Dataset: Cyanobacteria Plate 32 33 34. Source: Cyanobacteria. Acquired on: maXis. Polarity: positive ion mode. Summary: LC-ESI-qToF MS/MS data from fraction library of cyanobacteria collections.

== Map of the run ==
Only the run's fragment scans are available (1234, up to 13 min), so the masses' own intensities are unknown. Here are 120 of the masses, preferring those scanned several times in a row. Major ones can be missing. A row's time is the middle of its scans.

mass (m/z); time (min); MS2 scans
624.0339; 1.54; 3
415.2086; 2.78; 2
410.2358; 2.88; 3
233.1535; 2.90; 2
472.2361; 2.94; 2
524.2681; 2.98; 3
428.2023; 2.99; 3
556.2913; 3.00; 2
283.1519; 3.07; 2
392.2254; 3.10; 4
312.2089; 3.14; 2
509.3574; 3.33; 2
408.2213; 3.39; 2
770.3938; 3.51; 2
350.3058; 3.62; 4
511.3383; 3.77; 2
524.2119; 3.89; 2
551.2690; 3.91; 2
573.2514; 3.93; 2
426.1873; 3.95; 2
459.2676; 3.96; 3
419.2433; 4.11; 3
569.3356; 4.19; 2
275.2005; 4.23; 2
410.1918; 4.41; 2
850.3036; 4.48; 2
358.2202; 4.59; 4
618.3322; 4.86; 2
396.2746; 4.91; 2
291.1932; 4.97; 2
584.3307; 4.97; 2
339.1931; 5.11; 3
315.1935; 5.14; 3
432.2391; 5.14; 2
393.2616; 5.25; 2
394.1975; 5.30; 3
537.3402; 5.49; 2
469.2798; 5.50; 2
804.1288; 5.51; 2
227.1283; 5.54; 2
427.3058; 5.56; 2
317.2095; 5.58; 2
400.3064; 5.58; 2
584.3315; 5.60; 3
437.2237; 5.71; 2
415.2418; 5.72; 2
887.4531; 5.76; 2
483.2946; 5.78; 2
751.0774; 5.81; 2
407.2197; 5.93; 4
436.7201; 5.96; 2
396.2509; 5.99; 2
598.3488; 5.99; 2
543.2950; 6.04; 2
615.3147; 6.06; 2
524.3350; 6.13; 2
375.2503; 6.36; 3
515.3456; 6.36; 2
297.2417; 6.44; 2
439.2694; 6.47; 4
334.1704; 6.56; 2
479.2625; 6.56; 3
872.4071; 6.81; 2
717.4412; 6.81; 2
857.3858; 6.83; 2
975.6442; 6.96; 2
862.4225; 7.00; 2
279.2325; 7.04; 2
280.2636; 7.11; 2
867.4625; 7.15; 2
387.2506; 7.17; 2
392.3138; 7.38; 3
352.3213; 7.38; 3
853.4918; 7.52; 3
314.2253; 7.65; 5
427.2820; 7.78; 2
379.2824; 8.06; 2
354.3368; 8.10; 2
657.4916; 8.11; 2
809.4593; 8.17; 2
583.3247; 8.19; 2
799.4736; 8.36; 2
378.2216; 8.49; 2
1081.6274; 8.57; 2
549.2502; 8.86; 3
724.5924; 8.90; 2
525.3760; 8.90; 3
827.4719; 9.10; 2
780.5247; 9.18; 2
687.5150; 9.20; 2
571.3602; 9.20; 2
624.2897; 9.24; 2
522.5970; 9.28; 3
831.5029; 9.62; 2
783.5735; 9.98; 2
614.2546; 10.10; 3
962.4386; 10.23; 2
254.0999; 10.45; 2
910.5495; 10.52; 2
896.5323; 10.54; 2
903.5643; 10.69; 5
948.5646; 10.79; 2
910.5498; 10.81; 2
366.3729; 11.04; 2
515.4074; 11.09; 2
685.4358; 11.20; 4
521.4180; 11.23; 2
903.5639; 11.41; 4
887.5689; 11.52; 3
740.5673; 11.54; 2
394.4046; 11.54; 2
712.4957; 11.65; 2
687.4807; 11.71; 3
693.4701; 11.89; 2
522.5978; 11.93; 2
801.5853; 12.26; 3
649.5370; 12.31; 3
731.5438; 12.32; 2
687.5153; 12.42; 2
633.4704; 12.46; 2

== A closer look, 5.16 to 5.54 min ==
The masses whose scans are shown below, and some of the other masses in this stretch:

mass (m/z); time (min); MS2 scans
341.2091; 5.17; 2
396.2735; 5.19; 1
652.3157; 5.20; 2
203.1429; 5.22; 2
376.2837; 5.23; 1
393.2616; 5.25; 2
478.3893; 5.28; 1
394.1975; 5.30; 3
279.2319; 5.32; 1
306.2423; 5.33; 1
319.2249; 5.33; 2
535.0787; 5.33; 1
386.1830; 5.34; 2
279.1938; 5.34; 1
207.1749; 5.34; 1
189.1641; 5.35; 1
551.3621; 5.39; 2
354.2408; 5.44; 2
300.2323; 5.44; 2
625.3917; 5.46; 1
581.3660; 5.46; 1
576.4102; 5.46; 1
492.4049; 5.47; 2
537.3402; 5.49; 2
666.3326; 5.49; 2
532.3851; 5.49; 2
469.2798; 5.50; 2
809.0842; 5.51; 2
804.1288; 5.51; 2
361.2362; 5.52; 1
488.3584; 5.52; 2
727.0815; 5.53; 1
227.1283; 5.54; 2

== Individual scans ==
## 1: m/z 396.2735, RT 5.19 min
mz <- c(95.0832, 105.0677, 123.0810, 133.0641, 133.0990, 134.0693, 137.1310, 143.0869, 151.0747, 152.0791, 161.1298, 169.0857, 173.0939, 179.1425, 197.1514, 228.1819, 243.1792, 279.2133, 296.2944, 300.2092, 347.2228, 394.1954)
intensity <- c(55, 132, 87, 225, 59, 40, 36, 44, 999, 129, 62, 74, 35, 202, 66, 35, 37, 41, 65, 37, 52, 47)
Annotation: Ion C22H38NO5+, likely [M+NH4]+ of C22H34O5; structure open. (p = 0.86).
Peak assignments: m/z 347.2228 C21H31O4+; m/z 296.2944 C19H38NO+ (loss of C3O4); m/z 179.1425 C12H19O+; m/z 169.0857 C9H13O3+; m/z 151.0747 C9H11O2+; m/z 133.0641 C9H9O+; m/z 123.0810 C8H11O+

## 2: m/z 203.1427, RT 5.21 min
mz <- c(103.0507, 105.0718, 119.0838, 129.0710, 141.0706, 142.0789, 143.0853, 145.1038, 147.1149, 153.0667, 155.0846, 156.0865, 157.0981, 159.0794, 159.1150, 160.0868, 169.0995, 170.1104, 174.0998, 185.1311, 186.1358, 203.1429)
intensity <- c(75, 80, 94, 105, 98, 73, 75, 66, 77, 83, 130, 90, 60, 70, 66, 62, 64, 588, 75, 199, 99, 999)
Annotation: Neutral losses: H2O to 185.1311. Small ions: 143.0853 C11H11+. No formula scored well. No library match.

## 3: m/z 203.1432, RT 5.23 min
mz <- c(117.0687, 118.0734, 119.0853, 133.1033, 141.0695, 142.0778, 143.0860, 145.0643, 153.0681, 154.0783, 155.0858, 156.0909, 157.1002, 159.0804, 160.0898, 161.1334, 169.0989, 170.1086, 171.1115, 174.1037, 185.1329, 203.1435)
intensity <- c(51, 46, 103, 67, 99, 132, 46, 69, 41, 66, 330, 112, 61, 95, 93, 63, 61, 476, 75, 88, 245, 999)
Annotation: Composition C14H19O+; not identified further. (p = 1.00).
Peak assignments: m/z 203.1435 C14H19O+ precursor; m/z 185.1329 C14H17+ (loss of H2O); m/z 174.1037 C12H14O+•; m/z 170.1086 C13H14+•; m/z 161.1334 C12H17+ (loss of C2H2O); m/z 159.0804 C11H11O+ (loss of C3H8); m/z 157.1002 C12H13+ (loss of C2H6O); m/z 155.0858 C12H11+; m/z 145.0643 C10H9O+ (loss of C4H10); m/z 143.0860 C11H11+ (loss of C3H8O); m/z 142.0778 C11H10+•; m/z 141.0695 C11H9+; m/z 119.0853 C9H11+ (loss of C5H8O)

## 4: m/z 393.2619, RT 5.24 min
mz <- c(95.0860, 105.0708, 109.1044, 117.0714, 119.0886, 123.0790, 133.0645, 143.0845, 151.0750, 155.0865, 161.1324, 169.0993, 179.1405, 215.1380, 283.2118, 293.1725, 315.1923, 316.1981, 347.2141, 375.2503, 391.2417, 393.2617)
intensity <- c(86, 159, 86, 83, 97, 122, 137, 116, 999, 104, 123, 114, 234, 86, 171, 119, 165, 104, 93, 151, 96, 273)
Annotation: Neutral losses: H2O to 375.2503. Small ions: 161.1324 C12H17+, 155.0865 C12H11+, 105.0708 C8H9+, 95.0860 C7H11+. Candidate ion formulas, none certain: C21H38NaO5+, score 0.12. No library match.

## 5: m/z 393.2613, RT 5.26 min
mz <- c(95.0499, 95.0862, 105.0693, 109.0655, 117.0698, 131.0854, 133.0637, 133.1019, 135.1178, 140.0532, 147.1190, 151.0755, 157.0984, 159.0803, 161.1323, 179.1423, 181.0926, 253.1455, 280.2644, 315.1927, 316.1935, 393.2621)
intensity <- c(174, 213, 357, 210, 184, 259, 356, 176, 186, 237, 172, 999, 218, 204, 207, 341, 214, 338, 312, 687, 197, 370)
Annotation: Small ions: 161.1323 C12H17+, 135.1178 C10H15+, 133.1019 C10H13+, 131.0854 C10H11+, 117.0698 C9H9+, 109.0655 C7H9O+, 105.0693 C8H9+, 95.0862 C7H11+, 95.0499 C6H7O+. No formula scored well. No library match.

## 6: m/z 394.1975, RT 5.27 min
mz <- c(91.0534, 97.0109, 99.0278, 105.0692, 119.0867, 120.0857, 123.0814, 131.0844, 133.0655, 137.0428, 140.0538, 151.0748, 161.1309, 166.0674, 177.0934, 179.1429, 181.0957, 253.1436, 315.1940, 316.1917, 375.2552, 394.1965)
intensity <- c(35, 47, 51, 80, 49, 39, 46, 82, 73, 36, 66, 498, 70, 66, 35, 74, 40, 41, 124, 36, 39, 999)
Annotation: Small ions: 123.0814 C8H11O+, 105.0692 C8H9+. No formula scored well. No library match.

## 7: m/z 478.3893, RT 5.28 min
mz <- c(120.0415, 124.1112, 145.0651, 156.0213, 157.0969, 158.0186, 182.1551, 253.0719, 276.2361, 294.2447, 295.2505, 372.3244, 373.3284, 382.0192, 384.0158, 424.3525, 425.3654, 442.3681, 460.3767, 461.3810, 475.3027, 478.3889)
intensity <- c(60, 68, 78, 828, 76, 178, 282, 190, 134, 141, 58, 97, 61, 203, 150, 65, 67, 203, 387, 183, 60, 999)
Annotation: Tentative composition C29H52NO4+.

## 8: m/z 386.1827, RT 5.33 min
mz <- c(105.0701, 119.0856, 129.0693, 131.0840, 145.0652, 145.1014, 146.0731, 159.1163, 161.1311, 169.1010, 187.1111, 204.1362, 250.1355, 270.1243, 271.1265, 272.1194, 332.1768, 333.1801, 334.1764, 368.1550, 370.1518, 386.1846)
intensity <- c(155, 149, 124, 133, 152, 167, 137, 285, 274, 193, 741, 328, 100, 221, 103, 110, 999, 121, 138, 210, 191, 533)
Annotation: Small ions: 169.1010 C13H13+, 159.1163 C12H15+, 145.1014 C11H13+, 129.0693 C10H9+, 119.0856 C9H11+, 105.0701 C8H9+. No formula scored well. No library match.

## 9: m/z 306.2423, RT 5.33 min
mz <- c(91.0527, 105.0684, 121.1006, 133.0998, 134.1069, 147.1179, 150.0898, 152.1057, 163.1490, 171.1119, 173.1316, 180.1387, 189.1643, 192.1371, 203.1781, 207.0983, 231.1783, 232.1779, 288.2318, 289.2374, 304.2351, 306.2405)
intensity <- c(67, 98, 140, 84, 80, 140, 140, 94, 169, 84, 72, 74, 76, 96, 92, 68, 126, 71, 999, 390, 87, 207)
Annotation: Tentative composition C19H32NO2+. This scan alone may not settle the call. (p = 0.81).
Peak assignments: m/z 288.2318 C19H30NO+ (loss of H2O); m/z 203.1781 C15H23+ (loss of C4H9NO2); m/z 192.1371 C12H18NO+ (loss of C7H14O); m/z 189.1643 C14H21+ (loss of C5H11NO2); m/z 180.1387 C11H18NO+ (loss of C8H14O); m/z 173.1316 C13H17+ (loss of C6H15NO2); m/z 163.1490 C12H19+ (loss of C7H13NO2); m/z 147.1179 C11H15+ (loss of C8H17NO2); m/z 121.1006 C9H13+ (loss of C10H19NO2)

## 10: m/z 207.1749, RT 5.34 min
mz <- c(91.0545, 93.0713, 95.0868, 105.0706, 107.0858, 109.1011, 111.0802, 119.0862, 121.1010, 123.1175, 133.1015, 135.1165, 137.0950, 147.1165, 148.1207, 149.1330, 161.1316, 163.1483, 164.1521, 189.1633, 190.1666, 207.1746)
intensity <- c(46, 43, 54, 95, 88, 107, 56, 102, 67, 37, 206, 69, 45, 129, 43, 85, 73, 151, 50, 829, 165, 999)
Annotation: Composition C14H23O+; not identified further. (p = 1.00).
Peak assignments: m/z 207.1746 C14H23O+ precursor; m/z 189.1633 C14H21+ (loss of H2O); m/z 163.1483 C12H19+ (loss of C2H4O); m/z 161.1316 C12H17+ (loss of C2H6O); m/z 149.1330 C11H17+ (loss of C3H6O); m/z 147.1165 C11H15+ (loss of C3H8O); m/z 137.0950 C9H13O+ (loss of C5H10); m/z 135.1165 C10H15+ (loss of C4H8O); m/z 133.1015 C10H13+ (loss of C4H10O); m/z 123.1175 C9H15+ (loss of C5H8O); m/z 121.1010 C9H13+ (loss of C5H10O); m/z 119.0862 C9H11+ (loss of C5H12O); m/z 111.0802 C7H11O+ (loss of C7H12); m/z 109.1011 C8H13+ (loss of C6H10O); m/z 107.0858 C8H11+ (loss of C6H12O); m/z 105.0706 C8H9+ (loss of C6H14O); m/z 91.0545 C7H7+ (loss of C7H16O)

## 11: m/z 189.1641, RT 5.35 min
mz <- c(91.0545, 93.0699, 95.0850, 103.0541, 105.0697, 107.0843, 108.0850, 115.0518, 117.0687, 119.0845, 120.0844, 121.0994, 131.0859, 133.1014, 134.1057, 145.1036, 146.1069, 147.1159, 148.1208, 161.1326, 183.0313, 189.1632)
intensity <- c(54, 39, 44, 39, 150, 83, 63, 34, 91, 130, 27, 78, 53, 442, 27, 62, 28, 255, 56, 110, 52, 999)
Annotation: Composition C14H21+; not identified further. (p = 1.00).
Peak assignments: m/z 189.1632 C14H21+ precursor; m/z 161.1326 C12H17+ (loss of C2H4); m/z 147.1159 C11H15+ (loss of C3H6); m/z 133.1014 C10H13+ (loss of C4H8); m/z 131.0859 C10H11+ (loss of C4H10); m/z 119.0845 C9H11+ (loss of C5H10); m/z 117.0687 C9H9+ (loss of C5H12); m/z 105.0697 C8H9+ (loss of C6H12); m/z 103.0541 C8H7+ (loss of C6H14); m/z 95.0850 C7H11+ (loss of C7H10); m/z 93.0699 C7H9+ (loss of C7H12); m/z 91.0545 C7H7+ (loss of C7H14)

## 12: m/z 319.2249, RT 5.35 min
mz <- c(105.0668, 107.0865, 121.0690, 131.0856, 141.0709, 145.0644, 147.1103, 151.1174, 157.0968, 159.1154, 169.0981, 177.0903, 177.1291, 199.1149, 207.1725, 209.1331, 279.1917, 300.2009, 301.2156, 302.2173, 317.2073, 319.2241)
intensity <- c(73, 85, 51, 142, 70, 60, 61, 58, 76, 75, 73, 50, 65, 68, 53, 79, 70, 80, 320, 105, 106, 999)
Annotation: Tentative composition C18H32NaO3+. This scan alone may not settle the call.

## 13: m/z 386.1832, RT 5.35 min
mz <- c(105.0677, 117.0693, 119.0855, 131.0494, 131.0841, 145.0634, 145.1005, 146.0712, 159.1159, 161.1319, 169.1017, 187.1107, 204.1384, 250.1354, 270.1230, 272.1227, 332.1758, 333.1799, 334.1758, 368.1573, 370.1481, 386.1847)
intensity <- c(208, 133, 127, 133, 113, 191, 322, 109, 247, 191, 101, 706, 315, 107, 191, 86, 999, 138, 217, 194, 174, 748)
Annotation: Small ions: 169.1017 C13H13+, 161.1319 C12H17+, 145.1005 C11H13+, 119.0855 C9H11+, 117.0693 C9H9+. No formula scored well. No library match.

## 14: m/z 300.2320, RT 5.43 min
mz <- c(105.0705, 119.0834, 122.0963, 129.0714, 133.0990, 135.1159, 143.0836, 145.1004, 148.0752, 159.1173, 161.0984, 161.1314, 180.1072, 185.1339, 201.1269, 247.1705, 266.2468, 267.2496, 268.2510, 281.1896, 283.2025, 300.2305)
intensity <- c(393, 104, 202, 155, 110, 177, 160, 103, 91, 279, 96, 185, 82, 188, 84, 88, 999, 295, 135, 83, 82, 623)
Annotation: Small ions: 159.1173 C12H15+, 145.1004 C11H13+, 122.0963 C8H12N+, 105.0705 C8H9+. No formula scored well. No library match.

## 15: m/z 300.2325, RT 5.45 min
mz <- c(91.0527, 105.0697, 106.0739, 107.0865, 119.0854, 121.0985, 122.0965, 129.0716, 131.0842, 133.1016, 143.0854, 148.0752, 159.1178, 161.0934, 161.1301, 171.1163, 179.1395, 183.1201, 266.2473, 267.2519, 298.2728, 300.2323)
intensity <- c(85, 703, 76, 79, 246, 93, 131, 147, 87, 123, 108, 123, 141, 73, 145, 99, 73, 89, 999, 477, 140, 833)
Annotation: Small ions: 171.1163 C13H15+, 159.1178 C12H15+, 143.0854 C11H11+, 133.1016 C10H13+, 122.0965 C8H12N+, 119.0854 C9H11+, 107.0865 C8H11+, 105.0697 C8H9+. No formula scored well. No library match.

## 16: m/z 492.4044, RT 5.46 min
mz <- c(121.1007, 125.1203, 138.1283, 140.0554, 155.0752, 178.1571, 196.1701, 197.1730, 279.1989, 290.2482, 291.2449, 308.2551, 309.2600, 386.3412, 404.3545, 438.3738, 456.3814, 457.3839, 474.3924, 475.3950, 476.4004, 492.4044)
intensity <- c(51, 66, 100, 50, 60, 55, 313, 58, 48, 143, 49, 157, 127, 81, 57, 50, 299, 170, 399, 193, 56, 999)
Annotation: Ion C30H54NO4+, likely [M+H]+ of C30H53NO4; structure open. (p = 0.73).
Peak assignments: m/z 492.4044 C30H54NO4+ precursor; m/z 474.3924 C30H52NO3+ (loss of H2O); m/z 456.3814 C30H50NO2+ (loss of 2 H2O); m/z 438.3738 C30H48NO+ (loss of 3 H2O); m/z 404.3545 C26H46NO2+ (loss of C4H8O2); m/z 386.3412 C26H44NO+ (loss of C4H10O3); m/z 290.2482 C19H32NO+; m/z 196.1701 C12H22NO+; m/z 138.1283 C9H16N+; m/z 121.1007 C9H13+

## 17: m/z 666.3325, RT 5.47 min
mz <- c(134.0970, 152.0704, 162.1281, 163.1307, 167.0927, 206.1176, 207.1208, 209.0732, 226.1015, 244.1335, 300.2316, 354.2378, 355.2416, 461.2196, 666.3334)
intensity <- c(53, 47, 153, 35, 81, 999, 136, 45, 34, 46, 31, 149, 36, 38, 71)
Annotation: Small ions: 162.1281 C11H16N+, 134.0970 C9H12N+. No formula scored well. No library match.

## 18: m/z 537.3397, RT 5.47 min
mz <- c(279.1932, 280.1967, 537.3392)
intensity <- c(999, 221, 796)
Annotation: Tentatively CC(C)(C)CC(C)(C)c1ccc(OCCOCCOCCOCCOCCOCCOCCO)cc1 (C28H50O8, [M+Na]+). This scan alone may not settle the call. (p = 0.60).
Structure candidates for C28H50O8 [M+Na]+, most likely first: CC(C)(C)CC(C)(C)c1ccc(OCCOCCOCCOCCOCCOCCOCCO)cc1 60%; something else 40%
Peak assignments: m/z 279.1932 C15H28NaO3+

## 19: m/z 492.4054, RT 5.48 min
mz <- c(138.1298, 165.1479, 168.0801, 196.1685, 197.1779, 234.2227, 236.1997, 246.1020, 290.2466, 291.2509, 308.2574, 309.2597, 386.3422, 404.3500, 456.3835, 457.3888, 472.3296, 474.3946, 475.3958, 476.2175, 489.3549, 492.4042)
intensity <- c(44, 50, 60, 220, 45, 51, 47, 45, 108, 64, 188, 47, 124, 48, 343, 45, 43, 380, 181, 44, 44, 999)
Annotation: Tentative composition C30H54NO4+. (p = 0.84).
Peak assignments: m/z 492.4042 C30H54NO4+ precursor; m/z 474.3946 C30H52NO3+ (loss of H2O); m/z 456.3835 C30H50NO2+ (loss of 2 H2O); m/z 404.3500 C26H46NO2+ (loss of C4H8O2); m/z 386.3422 C26H44NO+ (loss of C4H10O3); m/z 308.2574 C19H34NO2+ (loss of C11H20O2); m/z 291.2509 C16H35O4+; m/z 290.2466 C19H32NO+; m/z 236.1997 C15H26NO+; m/z 234.2227 C16H28N+; m/z 196.1685 C12H22NO+; m/z 168.0801 C12H10N+

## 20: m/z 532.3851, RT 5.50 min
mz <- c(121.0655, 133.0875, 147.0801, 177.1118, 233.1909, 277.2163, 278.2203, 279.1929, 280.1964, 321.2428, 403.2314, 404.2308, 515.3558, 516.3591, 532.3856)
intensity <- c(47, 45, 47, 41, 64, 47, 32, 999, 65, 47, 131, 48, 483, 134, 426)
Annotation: Appears at about the same time as scan 18, and the two masses fit one molecule, C28H50O8, as [M+Na]+ there and [M+NH4]+ here. So this ion is probably C28H54NO8+.

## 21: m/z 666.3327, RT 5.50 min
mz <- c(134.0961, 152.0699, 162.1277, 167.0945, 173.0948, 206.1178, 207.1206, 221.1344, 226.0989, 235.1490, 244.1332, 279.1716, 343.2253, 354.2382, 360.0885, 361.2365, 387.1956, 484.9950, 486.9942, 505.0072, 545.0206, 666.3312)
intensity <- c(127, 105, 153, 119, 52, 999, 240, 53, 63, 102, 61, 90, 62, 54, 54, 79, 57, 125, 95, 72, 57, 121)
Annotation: Small ions: 162.1277 C11H16N+, 134.0961 C9H12N+. No formula scored well. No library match.

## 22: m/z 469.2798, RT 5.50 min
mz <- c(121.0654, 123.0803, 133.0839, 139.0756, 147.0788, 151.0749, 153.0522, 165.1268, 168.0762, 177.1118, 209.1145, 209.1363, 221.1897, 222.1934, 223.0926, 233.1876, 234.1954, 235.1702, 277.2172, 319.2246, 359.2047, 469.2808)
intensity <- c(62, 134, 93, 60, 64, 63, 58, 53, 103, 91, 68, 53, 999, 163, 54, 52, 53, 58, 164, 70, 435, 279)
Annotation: Small ions: 168.0762 C7H10N3O2+, 121.0654 C8H9O+. No formula scored well. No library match.

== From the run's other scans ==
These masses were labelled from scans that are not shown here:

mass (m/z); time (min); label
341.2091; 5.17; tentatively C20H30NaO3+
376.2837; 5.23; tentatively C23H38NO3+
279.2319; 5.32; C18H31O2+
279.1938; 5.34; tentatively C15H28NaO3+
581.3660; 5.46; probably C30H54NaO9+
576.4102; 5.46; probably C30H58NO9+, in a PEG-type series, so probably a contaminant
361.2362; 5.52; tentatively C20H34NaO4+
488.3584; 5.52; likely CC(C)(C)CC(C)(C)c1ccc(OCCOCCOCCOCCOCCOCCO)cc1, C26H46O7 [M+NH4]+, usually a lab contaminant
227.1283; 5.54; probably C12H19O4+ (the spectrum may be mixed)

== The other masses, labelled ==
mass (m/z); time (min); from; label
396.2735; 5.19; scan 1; probably C22H34O5 [M+NH4]+
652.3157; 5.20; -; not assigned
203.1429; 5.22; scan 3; C14H19O+
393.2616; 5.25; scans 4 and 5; not assigned
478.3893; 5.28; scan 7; tentatively C29H52NO4+
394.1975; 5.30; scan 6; not assigned
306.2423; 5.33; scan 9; tentatively C19H32NO2+
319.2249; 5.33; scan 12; tentatively C18H32NaO3+
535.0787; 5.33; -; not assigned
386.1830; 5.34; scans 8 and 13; not assigned
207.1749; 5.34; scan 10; C14H23O+
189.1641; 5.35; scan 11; C14H21+
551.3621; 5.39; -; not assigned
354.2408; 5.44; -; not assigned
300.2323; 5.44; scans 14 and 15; not assigned
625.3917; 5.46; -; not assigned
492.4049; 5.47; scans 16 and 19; probably C30H53NO4 [M+H]+
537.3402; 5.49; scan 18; tentatively CC(C)(C)CC(C)(C)c1ccc(OCCOCCOCCOCCOCCOCCOCCO)cc1, C28H50O8 [M+Na]+, usually a lab contaminant
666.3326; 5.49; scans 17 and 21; not assigned
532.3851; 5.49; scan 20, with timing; probably [M+NH4]+ of the molecule that gives 537.3402 (C28H50O8), usually a lab contaminant
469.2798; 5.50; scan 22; not assigned
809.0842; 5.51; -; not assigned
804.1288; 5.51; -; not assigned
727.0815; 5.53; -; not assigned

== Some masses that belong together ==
- At 5.49 min, 2 masses probably come from one molecule, tentatively CC(C)(C)CC(C)(C)c1ccc(OCCOCCOCCOCCOCCOCCOCCO)cc1 (C28H50O8), usually a lab contaminant: 537.3402 [M+Na]+ and 532.3851 [M+NH4]+.